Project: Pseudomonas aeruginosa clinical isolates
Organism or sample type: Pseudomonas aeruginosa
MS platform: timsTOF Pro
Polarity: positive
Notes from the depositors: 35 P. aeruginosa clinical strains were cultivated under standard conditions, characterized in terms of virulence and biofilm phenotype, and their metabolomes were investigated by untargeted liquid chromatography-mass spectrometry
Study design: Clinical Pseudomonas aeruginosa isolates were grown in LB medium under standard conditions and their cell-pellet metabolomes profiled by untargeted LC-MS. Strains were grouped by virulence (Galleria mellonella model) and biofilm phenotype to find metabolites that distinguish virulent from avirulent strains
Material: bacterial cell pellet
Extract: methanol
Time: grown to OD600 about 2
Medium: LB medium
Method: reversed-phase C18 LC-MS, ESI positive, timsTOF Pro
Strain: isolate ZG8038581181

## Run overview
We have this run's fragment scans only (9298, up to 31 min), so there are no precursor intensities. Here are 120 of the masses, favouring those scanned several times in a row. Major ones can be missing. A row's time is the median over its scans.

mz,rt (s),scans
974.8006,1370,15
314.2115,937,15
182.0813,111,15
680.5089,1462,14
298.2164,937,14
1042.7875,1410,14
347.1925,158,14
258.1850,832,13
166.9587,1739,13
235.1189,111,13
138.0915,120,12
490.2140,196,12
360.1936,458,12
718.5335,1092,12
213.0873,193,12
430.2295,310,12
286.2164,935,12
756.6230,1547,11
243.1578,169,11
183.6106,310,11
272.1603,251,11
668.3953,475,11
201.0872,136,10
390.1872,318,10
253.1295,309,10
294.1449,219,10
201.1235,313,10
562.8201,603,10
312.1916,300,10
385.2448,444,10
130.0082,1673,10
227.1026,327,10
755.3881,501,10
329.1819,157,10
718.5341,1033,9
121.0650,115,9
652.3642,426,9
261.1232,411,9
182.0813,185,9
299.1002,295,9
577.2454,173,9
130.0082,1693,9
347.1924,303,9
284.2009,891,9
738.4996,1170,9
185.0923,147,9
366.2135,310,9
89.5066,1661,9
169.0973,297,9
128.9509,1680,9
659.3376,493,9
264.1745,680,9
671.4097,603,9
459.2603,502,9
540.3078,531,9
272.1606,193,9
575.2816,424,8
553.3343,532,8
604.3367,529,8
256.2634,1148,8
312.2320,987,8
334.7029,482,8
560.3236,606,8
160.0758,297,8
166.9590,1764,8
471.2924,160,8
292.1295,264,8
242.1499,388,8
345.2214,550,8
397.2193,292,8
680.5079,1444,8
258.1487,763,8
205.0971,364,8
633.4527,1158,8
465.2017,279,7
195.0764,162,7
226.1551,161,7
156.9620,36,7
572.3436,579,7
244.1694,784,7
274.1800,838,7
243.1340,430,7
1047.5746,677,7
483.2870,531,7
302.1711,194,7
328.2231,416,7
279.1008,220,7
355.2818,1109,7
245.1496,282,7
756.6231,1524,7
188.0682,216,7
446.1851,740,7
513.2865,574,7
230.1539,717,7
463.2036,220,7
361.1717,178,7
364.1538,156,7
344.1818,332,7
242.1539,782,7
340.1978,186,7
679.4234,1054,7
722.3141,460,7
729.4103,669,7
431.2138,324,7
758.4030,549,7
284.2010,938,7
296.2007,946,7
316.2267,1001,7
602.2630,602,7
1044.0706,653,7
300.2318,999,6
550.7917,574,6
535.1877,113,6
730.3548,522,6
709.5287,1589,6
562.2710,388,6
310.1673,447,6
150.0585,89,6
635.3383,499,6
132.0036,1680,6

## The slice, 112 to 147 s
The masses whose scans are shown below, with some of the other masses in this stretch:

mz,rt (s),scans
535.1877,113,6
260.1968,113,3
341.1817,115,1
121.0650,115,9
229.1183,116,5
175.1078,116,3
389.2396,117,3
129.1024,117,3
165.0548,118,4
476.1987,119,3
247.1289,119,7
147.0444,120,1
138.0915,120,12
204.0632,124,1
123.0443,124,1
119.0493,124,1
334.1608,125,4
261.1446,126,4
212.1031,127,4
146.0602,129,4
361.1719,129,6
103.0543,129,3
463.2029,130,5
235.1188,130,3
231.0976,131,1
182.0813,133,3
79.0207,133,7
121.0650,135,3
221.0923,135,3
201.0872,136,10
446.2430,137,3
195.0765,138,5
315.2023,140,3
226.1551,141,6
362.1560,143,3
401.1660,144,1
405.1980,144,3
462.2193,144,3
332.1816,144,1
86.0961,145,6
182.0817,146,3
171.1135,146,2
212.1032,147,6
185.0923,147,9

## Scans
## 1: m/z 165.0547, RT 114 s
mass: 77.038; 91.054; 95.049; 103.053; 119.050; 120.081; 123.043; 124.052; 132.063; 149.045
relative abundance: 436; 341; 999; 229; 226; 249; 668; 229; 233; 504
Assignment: Precursor loses C2H2O to 123.043, CH2O2 to 119.050, C2H2O3 to 91.054. Small ions: 95.049 C6H7O+, 91.054 C7H7+. Commonly read as 91.054 (benzyl or tropylium), though other structures fit.

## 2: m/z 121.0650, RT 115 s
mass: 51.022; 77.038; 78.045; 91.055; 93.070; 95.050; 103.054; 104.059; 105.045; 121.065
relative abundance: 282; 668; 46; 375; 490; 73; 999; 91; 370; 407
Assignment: Precursor loses H2O to 103.054, CO to 93.070, CH2O to 91.055. Ion formula C8H9O+; adduct and structure open. This scan alone may not settle the call.

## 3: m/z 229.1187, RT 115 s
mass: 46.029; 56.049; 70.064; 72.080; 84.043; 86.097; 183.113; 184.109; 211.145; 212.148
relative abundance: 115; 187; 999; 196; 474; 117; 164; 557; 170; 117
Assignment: Precursor loses CH2O2 to 183.113. Ion formula C10H17N2O4+; adduct and structure open. Class: Carboxylic acids and derivatives. This scan alone may not settle the call.
Structure candidates, most likely first: 0.15 Pyroglutamylvaline, CC(C)C(NC(=O)C1CCC(=O)N1)C(=O)O as [M+H]+; 0.06 H-glu-val-oh, CC(C)C(NC(=O)C(N)CCC(=O)O)C(=O)O as [M+H-H2O]+; 0.79 not listed

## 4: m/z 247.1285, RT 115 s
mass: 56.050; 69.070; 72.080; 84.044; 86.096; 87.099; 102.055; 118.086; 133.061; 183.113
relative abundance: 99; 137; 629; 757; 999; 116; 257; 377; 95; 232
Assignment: Precursor loses CH2O2 + H2O to 183.113, C5H7NO3 to 118.086. [M+H]+ of C10H18N2O5; a weak lead is H-glu-val-oh, CC(C)C(NC(=O)C(N)CCC(=O)O)C(=O)O or something close to it. Class: Carboxylic acids and derivatives.
Structure candidates for C10H18N2O5 [M+H]+, most likely first: 0.42 H-glu-val-oh, CC(C)C(NC(=O)C(N)CCC(=O)O)C(=O)O; 0.05 gamma-glutamylvaline, CC(C)C(NC(=O)CCC(N)C(=O)O)C(=O)O; 0.53 not listed

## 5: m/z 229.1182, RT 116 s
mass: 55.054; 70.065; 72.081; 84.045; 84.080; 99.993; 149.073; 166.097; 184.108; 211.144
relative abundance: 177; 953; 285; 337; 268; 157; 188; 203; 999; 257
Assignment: Ion formula C10H17N2O4+; adduct and structure open. This scan alone may not settle the call.

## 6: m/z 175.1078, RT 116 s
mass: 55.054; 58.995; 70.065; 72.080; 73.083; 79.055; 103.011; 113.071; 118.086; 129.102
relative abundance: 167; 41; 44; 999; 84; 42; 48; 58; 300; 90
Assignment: Assigned ions: 129.102 C6H13N2O+, 118.086 C5H12NO2+, 113.071 C5H9N2O+, 72.080 C4H10N+, 70.065 C4H8N+, 55.054 C4H7+. [M+H]+ of C7H14N2O3; a weak lead is Gly-Val, CC(C)C(NC(=O)CN)C(=O)O or something close to it. Class: Carboxylic acids and derivatives.

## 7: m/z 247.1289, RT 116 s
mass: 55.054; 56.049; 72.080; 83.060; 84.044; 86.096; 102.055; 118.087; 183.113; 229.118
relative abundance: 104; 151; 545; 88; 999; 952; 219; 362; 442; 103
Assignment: Precursor loses H2O to 229.118, CH2O2 + H2O to 183.113, C5H7NO3 to 118.087. [M+H]+ of C10H18N2O5; a weak lead is H-glu-val-oh, CC(C)C(NC(=O)C(N)CCC(=O)O)C(=O)O or something close to it. Class: Carboxylic acids and derivatives.
Structure candidates for C10H18N2O5 [M+H]+, most likely first: 0.42 H-glu-val-oh, CC(C)C(NC(=O)C(N)CCC(=O)O)C(=O)O; 0.05 gamma-glutamylvaline, CC(C)C(NC(=O)CCC(N)C(=O)O)C(=O)O; 0.53 not listed

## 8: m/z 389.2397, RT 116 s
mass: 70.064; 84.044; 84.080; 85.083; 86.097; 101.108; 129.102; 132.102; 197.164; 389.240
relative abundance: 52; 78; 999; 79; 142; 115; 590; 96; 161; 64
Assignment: [M+H]+ of C17H32N4O6; a weak lead is Lys-Ile-Glu, CCC(C)C(NC(=O)C(N)CCCCN)C(=O)NC(CCC(=O)O)C(=O)O or something close to it. Class: Polypeptides.
Structure candidates for C17H32N4O6 [M+H]+, most likely first: 0.29 Lys-Ile-Glu, CCC(C)C(NC(=O)C(N)CCCCN)C(=O)NC(CCC(=O)O)C(=O)O; 0.09 Lys-Leu-Glu, CC(C)CC(NC(=O)C(N)CCCCN)C(=O)NC(CCC(=O)O)C(=O)O; 0.62 not listed

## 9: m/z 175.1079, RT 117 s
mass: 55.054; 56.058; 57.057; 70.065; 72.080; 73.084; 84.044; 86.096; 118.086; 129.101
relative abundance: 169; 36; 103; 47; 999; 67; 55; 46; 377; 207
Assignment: Precursor loses CH2O2 to 129.101. [M+H]+ of C7H14N2O3; a weak lead is Gly-Val, CC(C)C(NC(=O)CN)C(=O)O or something close to it. Class: Carboxylic acids and derivatives.

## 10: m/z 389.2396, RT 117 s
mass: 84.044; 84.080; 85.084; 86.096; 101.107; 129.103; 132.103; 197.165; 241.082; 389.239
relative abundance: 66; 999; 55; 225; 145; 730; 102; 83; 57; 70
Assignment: [M+H]+ of C17H32N4O6; a weak lead is Lys-Ile-Glu, CCC(C)C(NC(=O)C(N)CCCCN)C(=O)NC(CCC(=O)O)C(=O)O or something close to it. Class: Polypeptides.
Structure candidates for C17H32N4O6 [M+H]+, most likely first: 0.29 Lys-Ile-Glu, CCC(C)C(NC(=O)C(N)CCCCN)C(=O)NC(CCC(=O)O)C(=O)O; 0.09 Lys-Leu-Glu, CC(C)CC(NC(=O)C(N)CCCCN)C(=O)NC(CCC(=O)O)C(=O)O; 0.62 not listed

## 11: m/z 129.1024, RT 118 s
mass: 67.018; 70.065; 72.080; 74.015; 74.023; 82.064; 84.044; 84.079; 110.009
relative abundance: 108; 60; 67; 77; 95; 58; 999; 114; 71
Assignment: Precursor loses C2H7N to 84.044. C6H13N2O+; most likely C6H12N2O as [M+H]+. No structure assigned.

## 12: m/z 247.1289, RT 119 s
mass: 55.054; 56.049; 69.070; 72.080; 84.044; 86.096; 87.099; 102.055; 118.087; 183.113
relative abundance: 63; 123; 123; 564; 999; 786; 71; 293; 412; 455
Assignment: Precursor loses CH2O2 + H2O to 183.113, C5H7NO3 to 118.087. [M+H]+ of C10H18N2O5; a weak lead is H-glu-val-oh, CC(C)C(NC(=O)C(N)CCC(=O)O)C(=O)O or something close to it. Class: Carboxylic acids and derivatives.
Structure candidates for C10H18N2O5 [M+H]+, most likely first: 0.42 H-glu-val-oh, CC(C)C(NC(=O)C(N)CCC(=O)O)C(=O)O; 0.05 gamma-glutamylvaline, CC(C)C(NC(=O)CCC(N)C(=O)O)C(=O)O; 0.53 not listed

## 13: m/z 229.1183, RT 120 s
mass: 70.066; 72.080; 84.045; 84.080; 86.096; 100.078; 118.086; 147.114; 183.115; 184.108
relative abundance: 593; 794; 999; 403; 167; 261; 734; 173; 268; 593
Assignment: [M+H]+ of C10H16N2O4; a weak lead is Pyroglutamylvaline, CC(C)C(NC(=O)C1CCC(=O)N1)C(=O)O or something close to it. Class: Carboxylic acids and derivatives. This scan alone may not settle the call.
Structure candidates for C10H16N2O4 [M+H]+, most likely first: 0.38 Pyroglutamylvaline, CC(C)C(NC(=O)C1CCC(=O)N1)C(=O)O; 0.62 not listed

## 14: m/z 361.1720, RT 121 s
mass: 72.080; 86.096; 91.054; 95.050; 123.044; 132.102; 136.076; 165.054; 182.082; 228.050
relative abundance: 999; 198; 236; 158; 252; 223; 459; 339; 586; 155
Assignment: [M+H]+ of C14H24N4O7; a weak lead is Val-Asn-Glu, CC(C)C(N)C(=O)NC(CC(N)=O)C(=O)NC(CCC(=O)O)C(=O)O or something close to it.
Structure candidates for C14H24N4O7 [M+H]+, most likely first: 0.42 Val-Asn-Glu, CC(C)C(N)C(=O)NC(CC(N)=O)C(=O)NC(CCC(=O)O)C(=O)O; 0.58 not listed

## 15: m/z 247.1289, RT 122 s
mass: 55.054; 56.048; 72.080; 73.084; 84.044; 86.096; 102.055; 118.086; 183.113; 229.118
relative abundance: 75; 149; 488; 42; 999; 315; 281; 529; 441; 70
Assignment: Precursor loses CH2O2 + H2O to 183.113, C5H7NO3 to 118.086. [M+H]+ of C10H18N2O5; a weak lead is H-glu-val-oh, CC(C)C(NC(=O)C(N)CCC(=O)O)C(=O)O or something close to it. Class: Carboxylic acids and derivatives.

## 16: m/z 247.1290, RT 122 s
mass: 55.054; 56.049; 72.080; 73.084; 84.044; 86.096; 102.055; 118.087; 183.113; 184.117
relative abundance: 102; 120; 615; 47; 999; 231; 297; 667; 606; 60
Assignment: Precursor loses CH2O2 + H2O to 183.113, C5H7NO3 to 118.087. [M+H]+ of C10H18N2O5; a weak lead is H-glu-val-oh, CC(C)C(NC(=O)C(N)CCC(=O)O)C(=O)O or something close to it. Class: Carboxylic acids and derivatives.

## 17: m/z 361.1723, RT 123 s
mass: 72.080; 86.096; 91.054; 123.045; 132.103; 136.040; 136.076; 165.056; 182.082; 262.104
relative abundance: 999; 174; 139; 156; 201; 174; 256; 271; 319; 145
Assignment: Assigned ions: 182.082 C9H12NO3+, 165.056 C9H9O3+, 72.080 C4H10N+. [M+H]+ of C14H24N4O7; a weak lead is Val-Asn-Glu, CC(C)C(N)C(=O)NC(CC(N)=O)C(=O)NC(CCC(=O)O)C(=O)O or something close to it.
Structure candidates for C14H24N4O7 [M+H]+, most likely first: 0.42 Val-Asn-Glu, CC(C)C(N)C(=O)NC(CC(N)=O)C(=O)NC(CCC(=O)O)C(=O)O; 0.58 not listed

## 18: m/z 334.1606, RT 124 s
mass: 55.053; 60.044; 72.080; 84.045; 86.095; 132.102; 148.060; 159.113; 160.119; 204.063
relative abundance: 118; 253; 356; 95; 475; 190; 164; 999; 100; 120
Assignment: C13H24N3O7+; most likely C13H23N3O7 as [M+H]+. No structure assigned. This scan alone may not settle the call.
Structure candidates for C13H23N3O7 [M+H]+, most likely first: 0.47 Ser-Val-Glu, CC(C)C(NC(=O)C(N)CO)C(=O)NC(CCC(=O)O)C(=O)O; 0.53 not listed

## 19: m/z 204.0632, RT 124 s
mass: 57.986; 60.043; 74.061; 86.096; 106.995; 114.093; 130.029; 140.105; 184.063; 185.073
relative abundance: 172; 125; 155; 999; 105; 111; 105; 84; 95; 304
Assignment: Small ions: 74.061 C3H8NO+.

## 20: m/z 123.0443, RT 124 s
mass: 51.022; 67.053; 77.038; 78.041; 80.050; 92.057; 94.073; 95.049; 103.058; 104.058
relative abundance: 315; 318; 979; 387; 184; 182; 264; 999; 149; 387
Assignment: Precursor loses CO to 95.049. Assigned product ions: 95.049 C6H7O+, 67.053 C5H7+, 51.022 C4H3+. Ion formula C7H7O2+; adduct and structure open. Possibly formed in the source.

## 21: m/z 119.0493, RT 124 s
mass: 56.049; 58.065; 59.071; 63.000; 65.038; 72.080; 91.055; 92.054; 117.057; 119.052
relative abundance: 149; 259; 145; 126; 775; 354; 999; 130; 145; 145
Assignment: Precursor loses CO to 91.055. Tentative composition C8H7O+. This scan alone may not settle the call.
Structure candidates, most likely first: 0.20 Benzofuran, c1ccc2occc2c1 as [M+H]+; 0.04 Phenylacetic acid, O=C(O)Cc1ccccc1 as [M+H-H2O]+; 0.76 not listed

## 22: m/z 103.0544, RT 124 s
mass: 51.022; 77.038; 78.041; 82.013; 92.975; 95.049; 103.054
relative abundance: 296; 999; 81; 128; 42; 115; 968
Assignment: Ion formula C8H7+; adduct and structure open. This scan alone may not settle the call.

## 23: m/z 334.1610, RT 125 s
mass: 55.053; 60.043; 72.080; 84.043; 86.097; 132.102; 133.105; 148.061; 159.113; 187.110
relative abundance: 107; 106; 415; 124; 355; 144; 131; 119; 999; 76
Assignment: [M+H]+ of C13H23N3O7; a weak lead is Ser-Val-Glu, CC(C)C(NC(=O)C(N)CO)C(=O)NC(CCC(=O)O)C(=O)O or something close to it. Class: Polypeptides.

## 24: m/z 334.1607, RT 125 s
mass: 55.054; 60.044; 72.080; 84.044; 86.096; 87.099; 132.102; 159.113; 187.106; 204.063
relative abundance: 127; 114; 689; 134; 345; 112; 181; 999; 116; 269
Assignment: Fragments: 159.113 C7H15N2O2+, 132.102 C6H14NO2+, 86.096 C5H12N+, 72.080 C4H10N+. [M+H]+ of C13H23N3O7; a weak lead is Ser-Val-Glu, CC(C)C(NC(=O)C(N)CO)C(=O)NC(CCC(=O)O)C(=O)O or something close to it. Class: Polypeptides.

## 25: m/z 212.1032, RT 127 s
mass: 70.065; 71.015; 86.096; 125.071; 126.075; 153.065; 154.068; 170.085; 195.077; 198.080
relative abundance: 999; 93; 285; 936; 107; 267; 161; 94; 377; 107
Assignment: Precursor loses NH3 to 195.077. C9H14N3O3+; most likely C9H13N3O3 as [M+H]+. No structure assigned. Class: Carboxylic acids and derivatives. This scan alone may not settle the call.
Structure candidates for C9H13N3O3 [M+H]+, most likely first: 0.10 NC(=O)CC1NC(=O)C2CCCN2C1=O (in silico); 0.90 not listed

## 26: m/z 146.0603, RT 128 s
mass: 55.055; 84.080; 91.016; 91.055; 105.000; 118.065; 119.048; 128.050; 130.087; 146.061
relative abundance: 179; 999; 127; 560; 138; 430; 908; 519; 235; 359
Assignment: Precursor loses H2O to 128.050, HCN to 119.048, CO to 118.065. Ion formula C9H8NO+; adduct and structure open. This scan alone may not settle the call.

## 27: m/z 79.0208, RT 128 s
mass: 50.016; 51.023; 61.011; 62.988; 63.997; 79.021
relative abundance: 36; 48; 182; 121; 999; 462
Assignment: Precursor loses H2O to 61.011. [M+H]+ of C2H6OS; probably Dimethyl sulfoxide, C[S+](C)[O-] or a near isomer.
Structure candidates for C2H6OS [M+H]+, most likely first: 0.45 Dimethyl sulfoxide, C[S+](C)[O-]; 0.55 not listed

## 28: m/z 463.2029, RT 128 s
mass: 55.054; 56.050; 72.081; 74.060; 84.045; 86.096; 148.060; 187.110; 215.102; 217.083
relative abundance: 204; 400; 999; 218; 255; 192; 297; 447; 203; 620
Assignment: C18H31N4O10+; most likely C18H30N4O10 as [M+H]+. No structure assigned. Class: Polypeptides.

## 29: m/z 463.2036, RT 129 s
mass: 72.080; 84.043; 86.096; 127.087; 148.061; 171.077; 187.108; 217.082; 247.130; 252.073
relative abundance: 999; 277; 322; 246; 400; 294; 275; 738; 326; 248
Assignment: Fragment formulas: 217.082 C8H13N2O5+, 171.077 C7H11N2O3+, 148.061 C5H10NO4+, 86.096 C5H12N+. Tentative composition C18H31N4O10+.
Structure candidates for C18H30N4O10 [M+H]+, most likely first: 0.06 CC(C)C(C(=O)O)N(C)C(=O)C(CC(=O)O)NC(=O)C(CO)NC(=O)C(N)CCC(=O)O; 0.04 CC(C)C(NC(=O)C(CCC(=O)O)NC(=O)C(N)CO)C(=O)NC(CCC(=O)O)C(=O)O (in silico); 0.90 not listed

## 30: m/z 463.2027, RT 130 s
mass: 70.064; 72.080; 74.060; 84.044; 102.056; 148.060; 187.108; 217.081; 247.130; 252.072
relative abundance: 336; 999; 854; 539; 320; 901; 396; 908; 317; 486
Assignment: C18H31N4O10+; most likely C18H30N4O10 as [M+H]+. No structure assigned. This scan alone may not settle the call.

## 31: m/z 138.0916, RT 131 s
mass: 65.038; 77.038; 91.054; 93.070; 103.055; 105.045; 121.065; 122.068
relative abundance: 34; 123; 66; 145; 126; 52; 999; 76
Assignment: Level 2: Tyramine | C8H11NO | [M+H]+ | NCCc1ccc(O)cc1 The spectrum does not separate it from Phenylethanolamine (NCC(O)c1ccccc1). Compound class: Benzenoids / Benzene and substituted derivatives.

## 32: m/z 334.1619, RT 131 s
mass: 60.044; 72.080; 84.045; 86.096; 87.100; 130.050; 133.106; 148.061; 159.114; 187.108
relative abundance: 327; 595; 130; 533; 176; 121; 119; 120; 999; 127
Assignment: Fragment formulas: 159.114 C7H15N2O2+, 86.096 C5H12N+, 72.080 C4H10N+. [M+H]+ of C13H23N3O7; a weak lead is Ser-Val-Glu, CC(C)C(NC(=O)C(N)CO)C(=O)NC(CCC(=O)O)C(=O)O or something close to it. Class: Polypeptides.

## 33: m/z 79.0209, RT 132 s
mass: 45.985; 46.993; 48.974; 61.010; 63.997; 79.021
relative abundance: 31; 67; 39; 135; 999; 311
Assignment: Precursor loses H2O to 61.010. [M+H]+ of C2H6OS, probably Dimethyl sulfoxide, C[S+](C)[O-]. This scan alone may not settle the call.
Structure candidates for C2H6OS [M+H]+, most likely first: 0.84 Dimethyl sulfoxide, C[S+](C)[O-]; 0.16 not listed

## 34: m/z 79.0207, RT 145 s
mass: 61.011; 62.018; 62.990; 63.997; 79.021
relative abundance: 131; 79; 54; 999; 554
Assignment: Precursor loses H2O to 61.011. Peaks explained: 62.990 CH3OS+, 61.011 C2H5S+. [M+H]+ of C2H6OS, probably Dimethyl sulfoxide, C[S+](C)[O-].
Structure candidates for C2H6OS [M+H]+, most likely first: 0.78 Dimethyl sulfoxide, C[S+](C)[O-]; 0.22 not listed

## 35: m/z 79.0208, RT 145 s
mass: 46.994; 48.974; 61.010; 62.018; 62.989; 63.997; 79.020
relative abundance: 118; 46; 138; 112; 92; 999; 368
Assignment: Precursor loses H2O to 61.010, CH4O to 46.994. [M+H]+ of C2H6OS, probably Dimethyl sulfoxide, C[S+](C)[O-].
Structure candidates for C2H6OS [M+H]+, most likely first: 0.78 Dimethyl sulfoxide, C[S+](C)[O-]; 0.22 not listed

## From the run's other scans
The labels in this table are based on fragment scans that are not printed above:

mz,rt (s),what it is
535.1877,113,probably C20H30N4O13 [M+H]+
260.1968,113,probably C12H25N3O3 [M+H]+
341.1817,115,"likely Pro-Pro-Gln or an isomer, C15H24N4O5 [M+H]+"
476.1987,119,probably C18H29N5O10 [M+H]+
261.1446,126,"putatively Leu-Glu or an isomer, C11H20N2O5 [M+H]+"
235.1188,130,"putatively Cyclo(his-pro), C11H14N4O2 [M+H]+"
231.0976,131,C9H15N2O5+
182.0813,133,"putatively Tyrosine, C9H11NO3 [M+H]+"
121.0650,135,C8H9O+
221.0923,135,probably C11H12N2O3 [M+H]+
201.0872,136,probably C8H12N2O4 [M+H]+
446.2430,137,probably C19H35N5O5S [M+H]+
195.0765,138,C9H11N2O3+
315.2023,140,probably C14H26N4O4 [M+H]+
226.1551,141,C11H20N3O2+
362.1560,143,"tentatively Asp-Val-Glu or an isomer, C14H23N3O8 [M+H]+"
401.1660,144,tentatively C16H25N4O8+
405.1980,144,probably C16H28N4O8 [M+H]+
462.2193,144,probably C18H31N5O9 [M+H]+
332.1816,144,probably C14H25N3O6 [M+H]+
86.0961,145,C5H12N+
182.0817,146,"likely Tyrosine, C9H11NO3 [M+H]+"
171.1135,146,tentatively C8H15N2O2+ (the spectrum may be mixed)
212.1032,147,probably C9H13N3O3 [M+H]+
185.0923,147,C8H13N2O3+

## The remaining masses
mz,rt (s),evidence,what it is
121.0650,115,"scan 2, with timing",probably [M+H-NH3]+ of the molecule that gives 138.0915 (putatively Tyramine or an isomer)
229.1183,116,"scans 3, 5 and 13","tentatively Pyroglutamylvaline or an isomer, C10H16N2O4 [M+H]+"
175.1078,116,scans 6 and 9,"tentatively Gly-Val or an isomer, C7H14N2O3 [M+H]+"
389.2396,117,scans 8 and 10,"tentatively Lys-Ile-Glu or an isomer, C17H32N4O6 [M+H]+"
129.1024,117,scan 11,probably C6H12N2O [M+H]+
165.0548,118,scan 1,not assigned
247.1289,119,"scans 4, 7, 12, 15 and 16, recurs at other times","tentatively H-glu-val-oh or an isomer, C10H18N2O5 [M+H]+ (perhaps background, or a peak's tail)"
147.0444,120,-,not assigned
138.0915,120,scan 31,"putatively Tyramine or an isomer, C8H11NO [M+H]+"
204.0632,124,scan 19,not assigned
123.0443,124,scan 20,probably C7H7O2+
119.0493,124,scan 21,tentatively C8H7O+
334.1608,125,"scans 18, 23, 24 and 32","tentatively Ser-Val-Glu or an isomer, C13H23N3O7 [M+H]+"
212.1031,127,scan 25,probably C9H13N3O3 [M+H]+
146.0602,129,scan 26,probably C9H8NO+
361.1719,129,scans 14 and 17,"tentatively Val-Asn-Glu or an isomer, C14H24N4O7 [M+H]+"
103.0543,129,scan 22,probably C8H7+
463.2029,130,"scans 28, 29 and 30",probably C18H30N4O10 [M+H]+
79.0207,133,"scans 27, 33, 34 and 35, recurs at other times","likely Dimethyl sulfoxide or an isomer, C2H6OS [M+H]+, usually a lab contaminant (perhaps background, or a peak's tail)"

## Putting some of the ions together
- At 120 s, 2 masses probably come from one molecule, putatively Tyramine or an isomer (C8H11NO): 138.0915 [M+H]+ and 121.0650 [M+H-NH3]+.